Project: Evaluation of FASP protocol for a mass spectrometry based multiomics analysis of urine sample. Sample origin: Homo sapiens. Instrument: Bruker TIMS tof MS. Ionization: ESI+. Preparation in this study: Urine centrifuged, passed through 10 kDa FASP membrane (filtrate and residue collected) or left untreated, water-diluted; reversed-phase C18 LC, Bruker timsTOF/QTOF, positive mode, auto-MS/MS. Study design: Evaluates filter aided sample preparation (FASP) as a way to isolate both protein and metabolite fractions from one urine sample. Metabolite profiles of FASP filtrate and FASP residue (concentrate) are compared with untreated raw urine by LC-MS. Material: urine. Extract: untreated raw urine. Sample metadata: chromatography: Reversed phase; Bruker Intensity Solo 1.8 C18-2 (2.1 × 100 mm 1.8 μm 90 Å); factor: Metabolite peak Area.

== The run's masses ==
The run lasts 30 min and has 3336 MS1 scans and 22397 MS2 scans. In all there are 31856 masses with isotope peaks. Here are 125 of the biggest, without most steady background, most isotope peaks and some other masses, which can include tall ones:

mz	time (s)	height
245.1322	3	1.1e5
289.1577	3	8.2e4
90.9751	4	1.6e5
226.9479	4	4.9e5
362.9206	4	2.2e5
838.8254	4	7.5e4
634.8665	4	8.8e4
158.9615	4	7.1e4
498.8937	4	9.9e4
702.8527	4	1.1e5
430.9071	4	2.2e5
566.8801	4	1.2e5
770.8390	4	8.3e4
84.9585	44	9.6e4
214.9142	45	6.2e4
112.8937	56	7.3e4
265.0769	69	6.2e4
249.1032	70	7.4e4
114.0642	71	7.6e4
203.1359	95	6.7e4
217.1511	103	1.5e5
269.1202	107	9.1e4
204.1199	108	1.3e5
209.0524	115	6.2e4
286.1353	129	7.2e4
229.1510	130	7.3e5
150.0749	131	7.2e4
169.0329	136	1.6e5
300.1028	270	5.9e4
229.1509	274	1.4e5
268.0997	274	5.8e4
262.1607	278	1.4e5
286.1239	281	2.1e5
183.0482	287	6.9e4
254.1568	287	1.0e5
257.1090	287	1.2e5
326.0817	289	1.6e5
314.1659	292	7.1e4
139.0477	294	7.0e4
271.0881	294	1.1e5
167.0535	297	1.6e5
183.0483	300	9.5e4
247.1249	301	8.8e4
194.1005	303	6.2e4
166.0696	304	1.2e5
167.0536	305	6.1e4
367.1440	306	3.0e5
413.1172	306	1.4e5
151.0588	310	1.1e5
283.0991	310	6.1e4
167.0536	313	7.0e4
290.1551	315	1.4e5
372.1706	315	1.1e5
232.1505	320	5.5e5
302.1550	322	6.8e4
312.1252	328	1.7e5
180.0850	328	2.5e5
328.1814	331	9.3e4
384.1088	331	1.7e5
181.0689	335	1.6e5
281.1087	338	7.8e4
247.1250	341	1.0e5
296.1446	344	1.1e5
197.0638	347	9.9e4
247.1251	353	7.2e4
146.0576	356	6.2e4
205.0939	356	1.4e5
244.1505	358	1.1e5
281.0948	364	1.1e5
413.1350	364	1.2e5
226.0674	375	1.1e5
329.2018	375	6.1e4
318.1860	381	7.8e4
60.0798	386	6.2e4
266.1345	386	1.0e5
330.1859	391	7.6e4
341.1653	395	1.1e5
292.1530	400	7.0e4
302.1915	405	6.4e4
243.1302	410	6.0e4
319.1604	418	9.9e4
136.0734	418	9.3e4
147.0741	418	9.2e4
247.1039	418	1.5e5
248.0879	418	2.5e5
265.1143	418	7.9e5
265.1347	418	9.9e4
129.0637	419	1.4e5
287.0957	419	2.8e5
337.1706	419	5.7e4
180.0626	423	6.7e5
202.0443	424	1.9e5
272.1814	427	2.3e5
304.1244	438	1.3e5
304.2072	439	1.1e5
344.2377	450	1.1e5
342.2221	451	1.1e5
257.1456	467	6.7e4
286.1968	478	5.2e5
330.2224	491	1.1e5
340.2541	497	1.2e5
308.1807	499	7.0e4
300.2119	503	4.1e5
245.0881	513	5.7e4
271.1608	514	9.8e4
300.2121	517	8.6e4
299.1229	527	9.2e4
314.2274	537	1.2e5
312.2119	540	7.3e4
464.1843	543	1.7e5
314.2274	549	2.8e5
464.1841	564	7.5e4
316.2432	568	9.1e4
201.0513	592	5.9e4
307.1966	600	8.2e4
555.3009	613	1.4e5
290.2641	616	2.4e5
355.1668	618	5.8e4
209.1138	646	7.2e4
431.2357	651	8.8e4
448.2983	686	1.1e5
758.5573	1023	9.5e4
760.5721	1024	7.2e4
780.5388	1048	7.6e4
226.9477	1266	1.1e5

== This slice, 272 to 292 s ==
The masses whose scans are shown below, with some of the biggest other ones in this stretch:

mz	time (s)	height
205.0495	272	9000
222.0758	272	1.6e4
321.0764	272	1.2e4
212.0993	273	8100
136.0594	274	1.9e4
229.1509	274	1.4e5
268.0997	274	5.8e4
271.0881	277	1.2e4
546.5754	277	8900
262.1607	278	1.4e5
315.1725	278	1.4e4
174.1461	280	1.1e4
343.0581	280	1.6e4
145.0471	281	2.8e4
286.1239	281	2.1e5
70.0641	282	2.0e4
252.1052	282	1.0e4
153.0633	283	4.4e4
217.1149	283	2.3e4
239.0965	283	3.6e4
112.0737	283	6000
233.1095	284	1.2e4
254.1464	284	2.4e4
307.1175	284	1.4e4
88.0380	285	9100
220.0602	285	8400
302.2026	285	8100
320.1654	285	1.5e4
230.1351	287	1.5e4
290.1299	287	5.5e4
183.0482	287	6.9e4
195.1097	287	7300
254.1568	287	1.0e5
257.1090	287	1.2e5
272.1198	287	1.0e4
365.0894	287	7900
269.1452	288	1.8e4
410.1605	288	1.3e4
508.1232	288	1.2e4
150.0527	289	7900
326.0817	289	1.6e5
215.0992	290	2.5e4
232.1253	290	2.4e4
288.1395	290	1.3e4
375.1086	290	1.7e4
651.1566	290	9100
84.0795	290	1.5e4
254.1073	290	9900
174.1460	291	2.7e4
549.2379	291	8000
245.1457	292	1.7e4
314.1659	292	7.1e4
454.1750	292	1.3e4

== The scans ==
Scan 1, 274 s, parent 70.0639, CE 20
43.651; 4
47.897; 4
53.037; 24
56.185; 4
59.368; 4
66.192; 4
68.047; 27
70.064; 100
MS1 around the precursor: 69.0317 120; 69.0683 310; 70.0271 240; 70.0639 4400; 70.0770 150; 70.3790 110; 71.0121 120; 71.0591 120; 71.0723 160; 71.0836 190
Best ion formula, uncertain: C4H8N+. A better scan would help confirm this.

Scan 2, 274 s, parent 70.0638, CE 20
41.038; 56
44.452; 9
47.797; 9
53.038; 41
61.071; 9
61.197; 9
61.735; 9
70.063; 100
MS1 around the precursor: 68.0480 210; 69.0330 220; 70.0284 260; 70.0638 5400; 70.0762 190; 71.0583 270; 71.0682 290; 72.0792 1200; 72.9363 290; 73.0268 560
Composition C4H8N+; not identified further. A better scan would help confirm this. Estimated probability 0.93.
Peak formulas, by exact mass:
41.038: C3H5+ (CH3N lost)
53.038: C4H5+ (NH3 lost)
70.063: precursor

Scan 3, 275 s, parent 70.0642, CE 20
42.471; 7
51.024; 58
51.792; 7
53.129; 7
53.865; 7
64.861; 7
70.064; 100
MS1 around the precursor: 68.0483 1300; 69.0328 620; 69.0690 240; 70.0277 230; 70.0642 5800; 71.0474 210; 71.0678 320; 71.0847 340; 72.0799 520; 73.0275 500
Best ion formula, uncertain: C4H8N+. A better scan would help confirm this.

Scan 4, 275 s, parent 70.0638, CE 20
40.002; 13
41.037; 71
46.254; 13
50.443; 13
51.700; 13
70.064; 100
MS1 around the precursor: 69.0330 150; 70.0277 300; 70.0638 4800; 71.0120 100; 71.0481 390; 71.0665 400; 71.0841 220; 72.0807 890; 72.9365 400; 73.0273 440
Composition C4H8N+; not identified further. A better scan would help confirm this. Estimated probability 0.95.
Peak formulas, by exact mass:
41.037: C3H5+ (CH3N lost)
70.064: precursor

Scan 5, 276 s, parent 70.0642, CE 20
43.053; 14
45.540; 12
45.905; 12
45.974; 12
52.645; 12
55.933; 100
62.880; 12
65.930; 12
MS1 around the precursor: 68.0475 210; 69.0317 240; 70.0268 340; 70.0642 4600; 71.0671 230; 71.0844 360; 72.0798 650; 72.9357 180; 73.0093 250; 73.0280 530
Best ion formula, uncertain: C4H8N+. Possibly formed in the source. Much of the strong signal is not assigned to this ion.

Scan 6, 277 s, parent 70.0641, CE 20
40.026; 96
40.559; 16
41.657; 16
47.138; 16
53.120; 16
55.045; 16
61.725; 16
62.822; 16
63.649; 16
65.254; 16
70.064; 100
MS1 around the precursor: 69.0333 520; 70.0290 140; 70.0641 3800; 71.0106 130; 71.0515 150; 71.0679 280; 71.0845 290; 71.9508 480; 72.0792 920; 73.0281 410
Composition C4H8N+; not identified further. Possibly formed in the source. Much of the strong signal is not assigned to this ion.

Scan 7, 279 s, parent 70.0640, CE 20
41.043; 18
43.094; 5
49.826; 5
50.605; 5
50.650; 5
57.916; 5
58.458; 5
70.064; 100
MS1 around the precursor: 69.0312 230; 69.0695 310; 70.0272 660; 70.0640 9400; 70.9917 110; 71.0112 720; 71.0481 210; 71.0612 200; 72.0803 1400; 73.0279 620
Composition C4H8N+; not identified further. A better scan would help confirm this.

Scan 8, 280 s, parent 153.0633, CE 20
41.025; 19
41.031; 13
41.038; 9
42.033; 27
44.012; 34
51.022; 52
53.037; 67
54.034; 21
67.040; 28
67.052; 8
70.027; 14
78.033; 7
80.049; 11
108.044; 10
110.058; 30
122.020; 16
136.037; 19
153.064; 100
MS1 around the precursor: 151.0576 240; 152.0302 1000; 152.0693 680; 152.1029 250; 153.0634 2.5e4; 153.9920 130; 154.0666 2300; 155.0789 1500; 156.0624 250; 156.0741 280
Composition C7H9N2O2+; not identified further. Estimated probability 1.00.
Peak formulas, by exact mass:
41.038: C3H5+
42.033: C2H4N+
44.012: CH2NO+
51.022: C4H3+
53.037: C4H5+
54.034: C3H4N+ (C4H5NO2 lost)
67.052: C5H7+ (C2H2N2O2 lost)
70.027: C3H4NO+ (C4H5NO lost)
78.033: C5H4N+ (C2H5NO2 lost)
80.049: C5H6N+ (C2H3NO2 lost)
108.044: C6H6NO+ (CH3NO lost)
110.058: C6H8NO+ (HNCO lost)
136.037: C7H6NO2+ (NH3 lost)
153.064: precursor

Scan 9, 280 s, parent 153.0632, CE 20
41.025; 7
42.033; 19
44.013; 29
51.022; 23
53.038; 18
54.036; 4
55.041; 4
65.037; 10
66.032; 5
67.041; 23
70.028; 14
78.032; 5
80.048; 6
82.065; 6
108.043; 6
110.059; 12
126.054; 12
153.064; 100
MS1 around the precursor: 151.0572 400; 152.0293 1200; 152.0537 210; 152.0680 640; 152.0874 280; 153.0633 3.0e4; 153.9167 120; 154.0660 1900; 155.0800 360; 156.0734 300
Composition C7H9N2O2+; not identified further. Estimated probability 1.00. Likely class: Pyridines and derivatives.
Peak formulas, by exact mass:
42.033: C2H4N+
44.013: CH2NO+
51.022: C4H3+
53.038: C4H5+
65.037: C5H5+ (C2H4N2O2 lost)
66.032: C4H4N+ (C3H5NO2 lost)
70.028: C3H4NO+ (C4H5NO lost)
78.032: C5H4N+ (C2H5NO2 lost)
80.048: C5H6N+ (C2H3NO2 lost)
82.065: C5H8N+ (C2HNO2 lost)
108.043: C6H6NO+ (CH3NO lost)
110.059: C6H8NO+ (HNCO lost)
126.054: C6H8NO2+ (HCN lost)
153.064: precursor

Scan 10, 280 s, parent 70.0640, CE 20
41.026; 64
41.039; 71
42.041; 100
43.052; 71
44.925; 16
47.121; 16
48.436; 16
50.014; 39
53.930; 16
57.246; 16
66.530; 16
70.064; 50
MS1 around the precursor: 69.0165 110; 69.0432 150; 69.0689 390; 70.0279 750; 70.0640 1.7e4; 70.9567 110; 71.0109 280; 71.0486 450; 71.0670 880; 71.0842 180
Best ion formula, uncertain: C4H8N+. Possibly formed in the source.

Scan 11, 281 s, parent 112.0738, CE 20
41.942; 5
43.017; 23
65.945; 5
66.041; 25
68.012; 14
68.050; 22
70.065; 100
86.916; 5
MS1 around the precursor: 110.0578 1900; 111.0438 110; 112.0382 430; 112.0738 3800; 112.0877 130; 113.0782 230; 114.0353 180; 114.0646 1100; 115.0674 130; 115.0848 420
Composition C6H10NO+; not identified further. Possibly formed in the source. Estimated probability 1.00.
Peak formulas, by exact mass:
43.017: C2H3O+ (C4H7N lost)
68.012: C3H2NO+ (C3H8 lost)
68.050: C4H6N+ (C2H4O lost)
70.065: C4H8N+ (C2H2O lost)

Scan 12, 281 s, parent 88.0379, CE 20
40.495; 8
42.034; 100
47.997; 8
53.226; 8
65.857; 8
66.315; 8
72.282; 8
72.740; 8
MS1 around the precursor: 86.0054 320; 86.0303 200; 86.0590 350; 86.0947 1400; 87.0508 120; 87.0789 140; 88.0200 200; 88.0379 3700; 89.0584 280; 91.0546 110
Composition C3H6NO2+; not identified further. A better scan would help confirm this. Estimated probability 0.93.
Chance of each structure for C3H5NO2 [M+H]+:
2-Oxazolidinone, O=C1NCCO1 (26%)
Dehydroalanine, C=C(N)C(=O)O (4%)
not listed (70%)
Peak formulas, by exact mass:
42.034: C2H4N+ (CH2O2 lost)

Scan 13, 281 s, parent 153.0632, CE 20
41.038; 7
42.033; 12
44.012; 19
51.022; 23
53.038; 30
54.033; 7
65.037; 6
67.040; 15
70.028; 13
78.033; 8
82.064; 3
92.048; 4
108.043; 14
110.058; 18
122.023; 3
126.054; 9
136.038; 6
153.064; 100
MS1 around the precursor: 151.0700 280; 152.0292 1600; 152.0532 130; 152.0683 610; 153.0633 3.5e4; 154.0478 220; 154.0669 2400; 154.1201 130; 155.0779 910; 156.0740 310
Composition C7H9N2O2+; not identified further. Estimated probability 1.00.
Peak formulas, by exact mass:
41.038: C3H5+
42.033: C2H4N+
44.012: CH2NO+
51.022: C4H3+
53.038: C4H5+
54.033: C3H4N+ (C4H5NO2 lost)
65.037: C5H5+ (C2H4N2O2 lost)
70.028: C3H4NO+ (C4H5NO lost)
78.033: C5H4N+ (C2H5NO2 lost)
82.064: C5H8N+ (C2HNO2 lost)
92.048: C6H6N+ (CH3NO2 lost)
108.043: C6H6NO+ (CH3NO lost)
110.058: C6H8NO+ (HNCO lost)
122.023: C6H4NO2+ (CH5N lost)
126.054: C6H8NO2+ (HCN lost)
136.038: C7H6NO2+ (NH3 lost)
153.064: precursor

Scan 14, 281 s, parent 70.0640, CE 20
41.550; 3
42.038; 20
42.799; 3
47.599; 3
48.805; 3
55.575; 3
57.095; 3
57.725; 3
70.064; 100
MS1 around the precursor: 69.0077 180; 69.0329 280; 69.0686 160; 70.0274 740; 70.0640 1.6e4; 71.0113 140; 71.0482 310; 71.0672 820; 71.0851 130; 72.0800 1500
Composition C4H8N+; not identified further. A better scan would help confirm this.

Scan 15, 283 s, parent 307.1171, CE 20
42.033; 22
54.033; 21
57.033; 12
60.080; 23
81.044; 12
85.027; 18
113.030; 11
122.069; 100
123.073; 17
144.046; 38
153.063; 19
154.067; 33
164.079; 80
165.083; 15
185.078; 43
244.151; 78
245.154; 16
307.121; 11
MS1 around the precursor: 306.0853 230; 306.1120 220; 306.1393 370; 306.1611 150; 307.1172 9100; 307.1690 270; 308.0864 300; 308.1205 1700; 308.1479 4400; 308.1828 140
Ion C14H19N4O2S+, likely [M]+ of C14H19N4O2S; structure open. Estimated probability 0.95. Likely class: Diazines.
Chance of each structure for C14H19N4O2S [M]+:
CC(=O)Nc1nc(C)ncc1C[n+]1csc(CCO)c1C (in silico) (13%)
CC(=O)OCCc1sc[n+](Cc2cnc(C)nc2N)c1C (8%)
not listed (79%)
Peak formulas, by exact mass:
42.033: C2H4N+
54.033: C3H4N+
57.033: C3H5O+
60.080: C3H10N+
81.044: C4H5N2+
85.027: C4H5O2+
122.069: C6H8N3+
153.063: C7H9N2O2+
154.067: C8H12NS+
164.079: C8H10N3O+
307.121: precursor

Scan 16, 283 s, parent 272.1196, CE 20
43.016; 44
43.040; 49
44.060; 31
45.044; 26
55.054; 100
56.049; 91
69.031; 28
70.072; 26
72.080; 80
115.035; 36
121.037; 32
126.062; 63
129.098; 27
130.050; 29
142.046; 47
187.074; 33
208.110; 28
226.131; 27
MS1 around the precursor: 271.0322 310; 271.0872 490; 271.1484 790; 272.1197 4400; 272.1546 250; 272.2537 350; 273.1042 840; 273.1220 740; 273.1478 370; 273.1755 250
Ion C11H18N3O5+, likely [M+H-H2O]+ of C11H19N3O6; structure open. Another ion of the same compound would help confirm this. Estimated probability 0.76.
Peak formulas, by exact mass:
55.054: C4H7+
56.049: C3H6N+
72.080: C4H10N+
130.050: C5H8NO3+

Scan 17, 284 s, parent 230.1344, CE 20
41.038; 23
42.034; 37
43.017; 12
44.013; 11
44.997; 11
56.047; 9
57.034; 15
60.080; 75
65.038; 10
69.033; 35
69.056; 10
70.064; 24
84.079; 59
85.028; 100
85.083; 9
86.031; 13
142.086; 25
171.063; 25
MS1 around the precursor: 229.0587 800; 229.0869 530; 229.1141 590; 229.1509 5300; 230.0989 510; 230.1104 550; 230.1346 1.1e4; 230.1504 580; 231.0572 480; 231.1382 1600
Composition C11H20NO4+; not identified further. Estimated probability 1.00.
Peak formulas, by exact mass:
41.038: C3H5+
42.034: C2H4N+
43.017: C2H3O+
44.013: CH2NO+
44.997: CHO2+
56.047: C3H6N+
57.034: C3H5O+
60.080: C3H10N+
65.038: C5H5+
69.033: C4H5O+
70.064: C4H8N+
84.079: C5H10N+
85.028: C4H5O2+
142.086: C7H12NO2+ (C4H8O2 lost)
171.063: C8H11O4+ (C3H9N lost)

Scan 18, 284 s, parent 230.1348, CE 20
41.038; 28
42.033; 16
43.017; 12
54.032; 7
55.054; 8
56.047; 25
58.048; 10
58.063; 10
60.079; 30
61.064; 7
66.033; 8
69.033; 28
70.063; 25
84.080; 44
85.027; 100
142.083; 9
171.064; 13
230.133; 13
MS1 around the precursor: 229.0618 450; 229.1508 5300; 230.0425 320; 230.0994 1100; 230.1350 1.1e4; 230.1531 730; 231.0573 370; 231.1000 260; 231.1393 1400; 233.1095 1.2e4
Composition C11H20NO4+; not identified further. Estimated probability 1.00.
Peak formulas, by exact mass:
41.038: C3H5+
42.033: C2H4N+
43.017: C2H3O+
54.032: C3H4N+
55.054: C4H7+
58.063: C3H8N+
60.079: C3H10N+
61.064: C3H9O+
66.033: C4H4N+
69.033: C4H5O+
70.063: C4H8N+
84.080: C5H10N+
85.027: C4H5O2+
171.064: C8H11O4+ (C3H9N lost)

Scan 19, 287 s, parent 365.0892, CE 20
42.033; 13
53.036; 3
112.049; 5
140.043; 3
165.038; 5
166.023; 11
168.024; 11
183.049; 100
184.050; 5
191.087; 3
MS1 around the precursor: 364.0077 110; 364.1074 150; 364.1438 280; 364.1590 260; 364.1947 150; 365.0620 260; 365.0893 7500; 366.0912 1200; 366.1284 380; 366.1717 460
The ion at 183.049 would be the monomer if this is a proton-bound dimer. By mass alone: 42.033 C2H4N+. Formula candidates: C15H17N4O5S+, score 0.33.

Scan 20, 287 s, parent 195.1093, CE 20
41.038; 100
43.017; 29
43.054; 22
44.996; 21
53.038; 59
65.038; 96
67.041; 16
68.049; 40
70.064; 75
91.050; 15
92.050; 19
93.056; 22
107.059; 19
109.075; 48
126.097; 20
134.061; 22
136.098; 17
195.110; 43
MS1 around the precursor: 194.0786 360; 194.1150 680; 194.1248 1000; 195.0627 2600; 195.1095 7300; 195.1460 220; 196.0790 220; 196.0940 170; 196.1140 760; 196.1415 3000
Formula candidates: C10H15N2O2+, score 0.54. The first would be C10H14N2O2 as [M+H]+. Under C10H15N2O2+: assigned ions: 134.061 C8H8NO+, 109.075 C6H9N2+, 107.059 C6H7N2+, 92.050 C6H6N+, 91.050 C2H7N2O2+, 70.064 C4H8N+, 68.049 C4H6N+, 65.038 C5H5+, 53.038 C4H5+, 44.996 CHO2+, 43.054 C3H7+, 43.017 C2H3O+, 41.038 C3H5+.

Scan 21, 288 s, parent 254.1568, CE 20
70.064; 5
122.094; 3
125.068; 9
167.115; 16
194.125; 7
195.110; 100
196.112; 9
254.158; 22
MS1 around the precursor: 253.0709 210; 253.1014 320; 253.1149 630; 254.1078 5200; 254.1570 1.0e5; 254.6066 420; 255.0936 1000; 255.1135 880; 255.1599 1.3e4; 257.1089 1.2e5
[M+H]+ of C11H19N5O2; a weak lead is Verpacamide A, NC(N)=NCCCC1NC(=O)C2CCCN2C1=O or something close to it. Estimated probability 0.51. Likely class: Carboxylic acids and derivatives. A better scan would help confirm this.
Peak formulas, by exact mass:
70.064: C4H8N+
254.158: precursor

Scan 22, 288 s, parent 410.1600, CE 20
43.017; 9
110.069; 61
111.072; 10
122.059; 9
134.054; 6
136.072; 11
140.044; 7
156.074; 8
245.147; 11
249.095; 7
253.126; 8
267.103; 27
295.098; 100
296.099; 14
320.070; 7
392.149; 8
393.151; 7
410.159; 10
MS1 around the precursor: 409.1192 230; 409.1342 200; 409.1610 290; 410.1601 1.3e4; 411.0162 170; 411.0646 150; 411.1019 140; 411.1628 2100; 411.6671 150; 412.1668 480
Best ion formula, uncertain: C17H24N5O7+. A better scan would help confirm this.

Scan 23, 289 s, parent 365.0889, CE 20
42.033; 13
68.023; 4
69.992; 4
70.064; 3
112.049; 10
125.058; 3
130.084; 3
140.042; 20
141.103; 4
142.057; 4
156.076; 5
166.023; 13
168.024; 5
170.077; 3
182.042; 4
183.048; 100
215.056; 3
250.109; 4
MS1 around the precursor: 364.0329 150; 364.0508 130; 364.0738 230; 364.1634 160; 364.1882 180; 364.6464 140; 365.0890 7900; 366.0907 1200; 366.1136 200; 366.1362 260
Best ion formula, uncertain: C12H13N8O6+. Another ion of the same compound would help confirm this.

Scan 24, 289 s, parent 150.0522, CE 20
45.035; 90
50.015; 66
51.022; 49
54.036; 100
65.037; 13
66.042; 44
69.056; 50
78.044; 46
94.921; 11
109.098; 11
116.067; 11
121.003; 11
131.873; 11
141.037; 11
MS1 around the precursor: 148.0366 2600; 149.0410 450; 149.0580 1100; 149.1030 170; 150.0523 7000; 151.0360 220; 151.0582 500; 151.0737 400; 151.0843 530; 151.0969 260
Best ion formula, uncertain: C6H9NNaO2+. Another ion of the same compound would help confirm this. Estimated probability 0.68.
Peak formulas, by exact mass:
51.022: C4H3+ (C2H6NNaO2 lost)

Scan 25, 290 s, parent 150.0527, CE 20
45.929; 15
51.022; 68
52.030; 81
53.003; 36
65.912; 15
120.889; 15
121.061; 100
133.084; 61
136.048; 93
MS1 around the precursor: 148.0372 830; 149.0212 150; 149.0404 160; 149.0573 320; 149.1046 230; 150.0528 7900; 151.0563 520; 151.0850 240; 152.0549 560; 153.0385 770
Best ion formula, uncertain: C6H9NNaO2+. Another ion of the same compound would help confirm this.

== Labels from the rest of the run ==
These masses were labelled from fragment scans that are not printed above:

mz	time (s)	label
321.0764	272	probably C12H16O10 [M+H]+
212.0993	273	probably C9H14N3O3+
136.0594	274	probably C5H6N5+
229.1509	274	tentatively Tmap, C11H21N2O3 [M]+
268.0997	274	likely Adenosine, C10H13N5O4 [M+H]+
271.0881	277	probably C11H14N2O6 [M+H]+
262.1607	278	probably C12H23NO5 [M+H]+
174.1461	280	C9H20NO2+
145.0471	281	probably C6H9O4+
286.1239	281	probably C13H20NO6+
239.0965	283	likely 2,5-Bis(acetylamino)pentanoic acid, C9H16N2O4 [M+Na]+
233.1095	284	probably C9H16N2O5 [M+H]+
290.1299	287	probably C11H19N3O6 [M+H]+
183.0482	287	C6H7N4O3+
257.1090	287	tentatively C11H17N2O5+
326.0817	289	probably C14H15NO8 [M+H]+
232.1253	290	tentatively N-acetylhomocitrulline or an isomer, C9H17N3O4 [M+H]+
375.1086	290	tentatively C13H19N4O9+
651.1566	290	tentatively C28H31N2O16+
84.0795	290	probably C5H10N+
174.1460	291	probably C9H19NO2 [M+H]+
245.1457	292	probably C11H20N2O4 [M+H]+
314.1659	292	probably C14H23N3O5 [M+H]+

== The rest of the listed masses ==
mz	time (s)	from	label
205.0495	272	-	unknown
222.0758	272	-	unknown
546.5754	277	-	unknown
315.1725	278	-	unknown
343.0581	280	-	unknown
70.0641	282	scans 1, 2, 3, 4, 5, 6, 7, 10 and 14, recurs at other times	tentatively C4H8N+ (perhaps background, or a peak's tail)
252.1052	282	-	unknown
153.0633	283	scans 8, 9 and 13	C7H9N2O2+
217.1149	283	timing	probably [M+H]+ of the molecule that gives 239.0965 (likely 2,5-Bis(acetylamino)pentanoic acid)
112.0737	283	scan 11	C6H10NO+
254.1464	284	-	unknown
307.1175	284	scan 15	probably C14H19N4O2S [M]+
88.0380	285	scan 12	probably C3H6NO2+
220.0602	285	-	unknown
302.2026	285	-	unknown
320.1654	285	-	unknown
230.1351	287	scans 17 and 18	C11H20NO4+
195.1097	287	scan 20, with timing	probably an in-source fragment of the molecule that gives 254.1568 (tentatively Verpacamide A or an isomer)
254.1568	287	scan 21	tentatively Verpacamide A or an isomer, C11H19N5O2 [M+H]+
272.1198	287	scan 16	probably C11H19N3O6 [M+H-H2O]+
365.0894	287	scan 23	tentatively C12H13N8O6+
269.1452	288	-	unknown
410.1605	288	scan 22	tentatively C17H24N5O7+
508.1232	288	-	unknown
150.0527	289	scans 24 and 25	tentatively C6H9NNaO2+
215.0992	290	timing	probably [M+H-NH3]+ of the molecule that gives 232.1253 (tentatively N-acetylhomocitrulline or an isomer)
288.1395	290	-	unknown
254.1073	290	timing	probably [M+Na]+ of the molecule that gives 232.1253 (tentatively N-acetylhomocitrulline or an isomer)
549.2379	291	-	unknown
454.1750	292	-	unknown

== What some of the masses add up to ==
- At 283 s, 2 masses probably come from one molecule, likely 2,5-Bis(acetylamino)pentanoic acid (C9H16N2O4): 239.0965 [M+Na]+ and 217.1149 [M+H]+.
- At 287 s, 2 masses probably come from one molecule, tentatively Verpacamide A or an isomer (C11H19N5O2): 254.1568 [M+H]+ and 195.1097 fragment.
- At 290 s, 3 masses probably come from one molecule, tentatively N-acetylhomocitrulline or an isomer (C9H17N3O4): 232.1253 [M+H]+, 254.1073 [M+Na]+ and 215.0992 [M+H-NH3]+.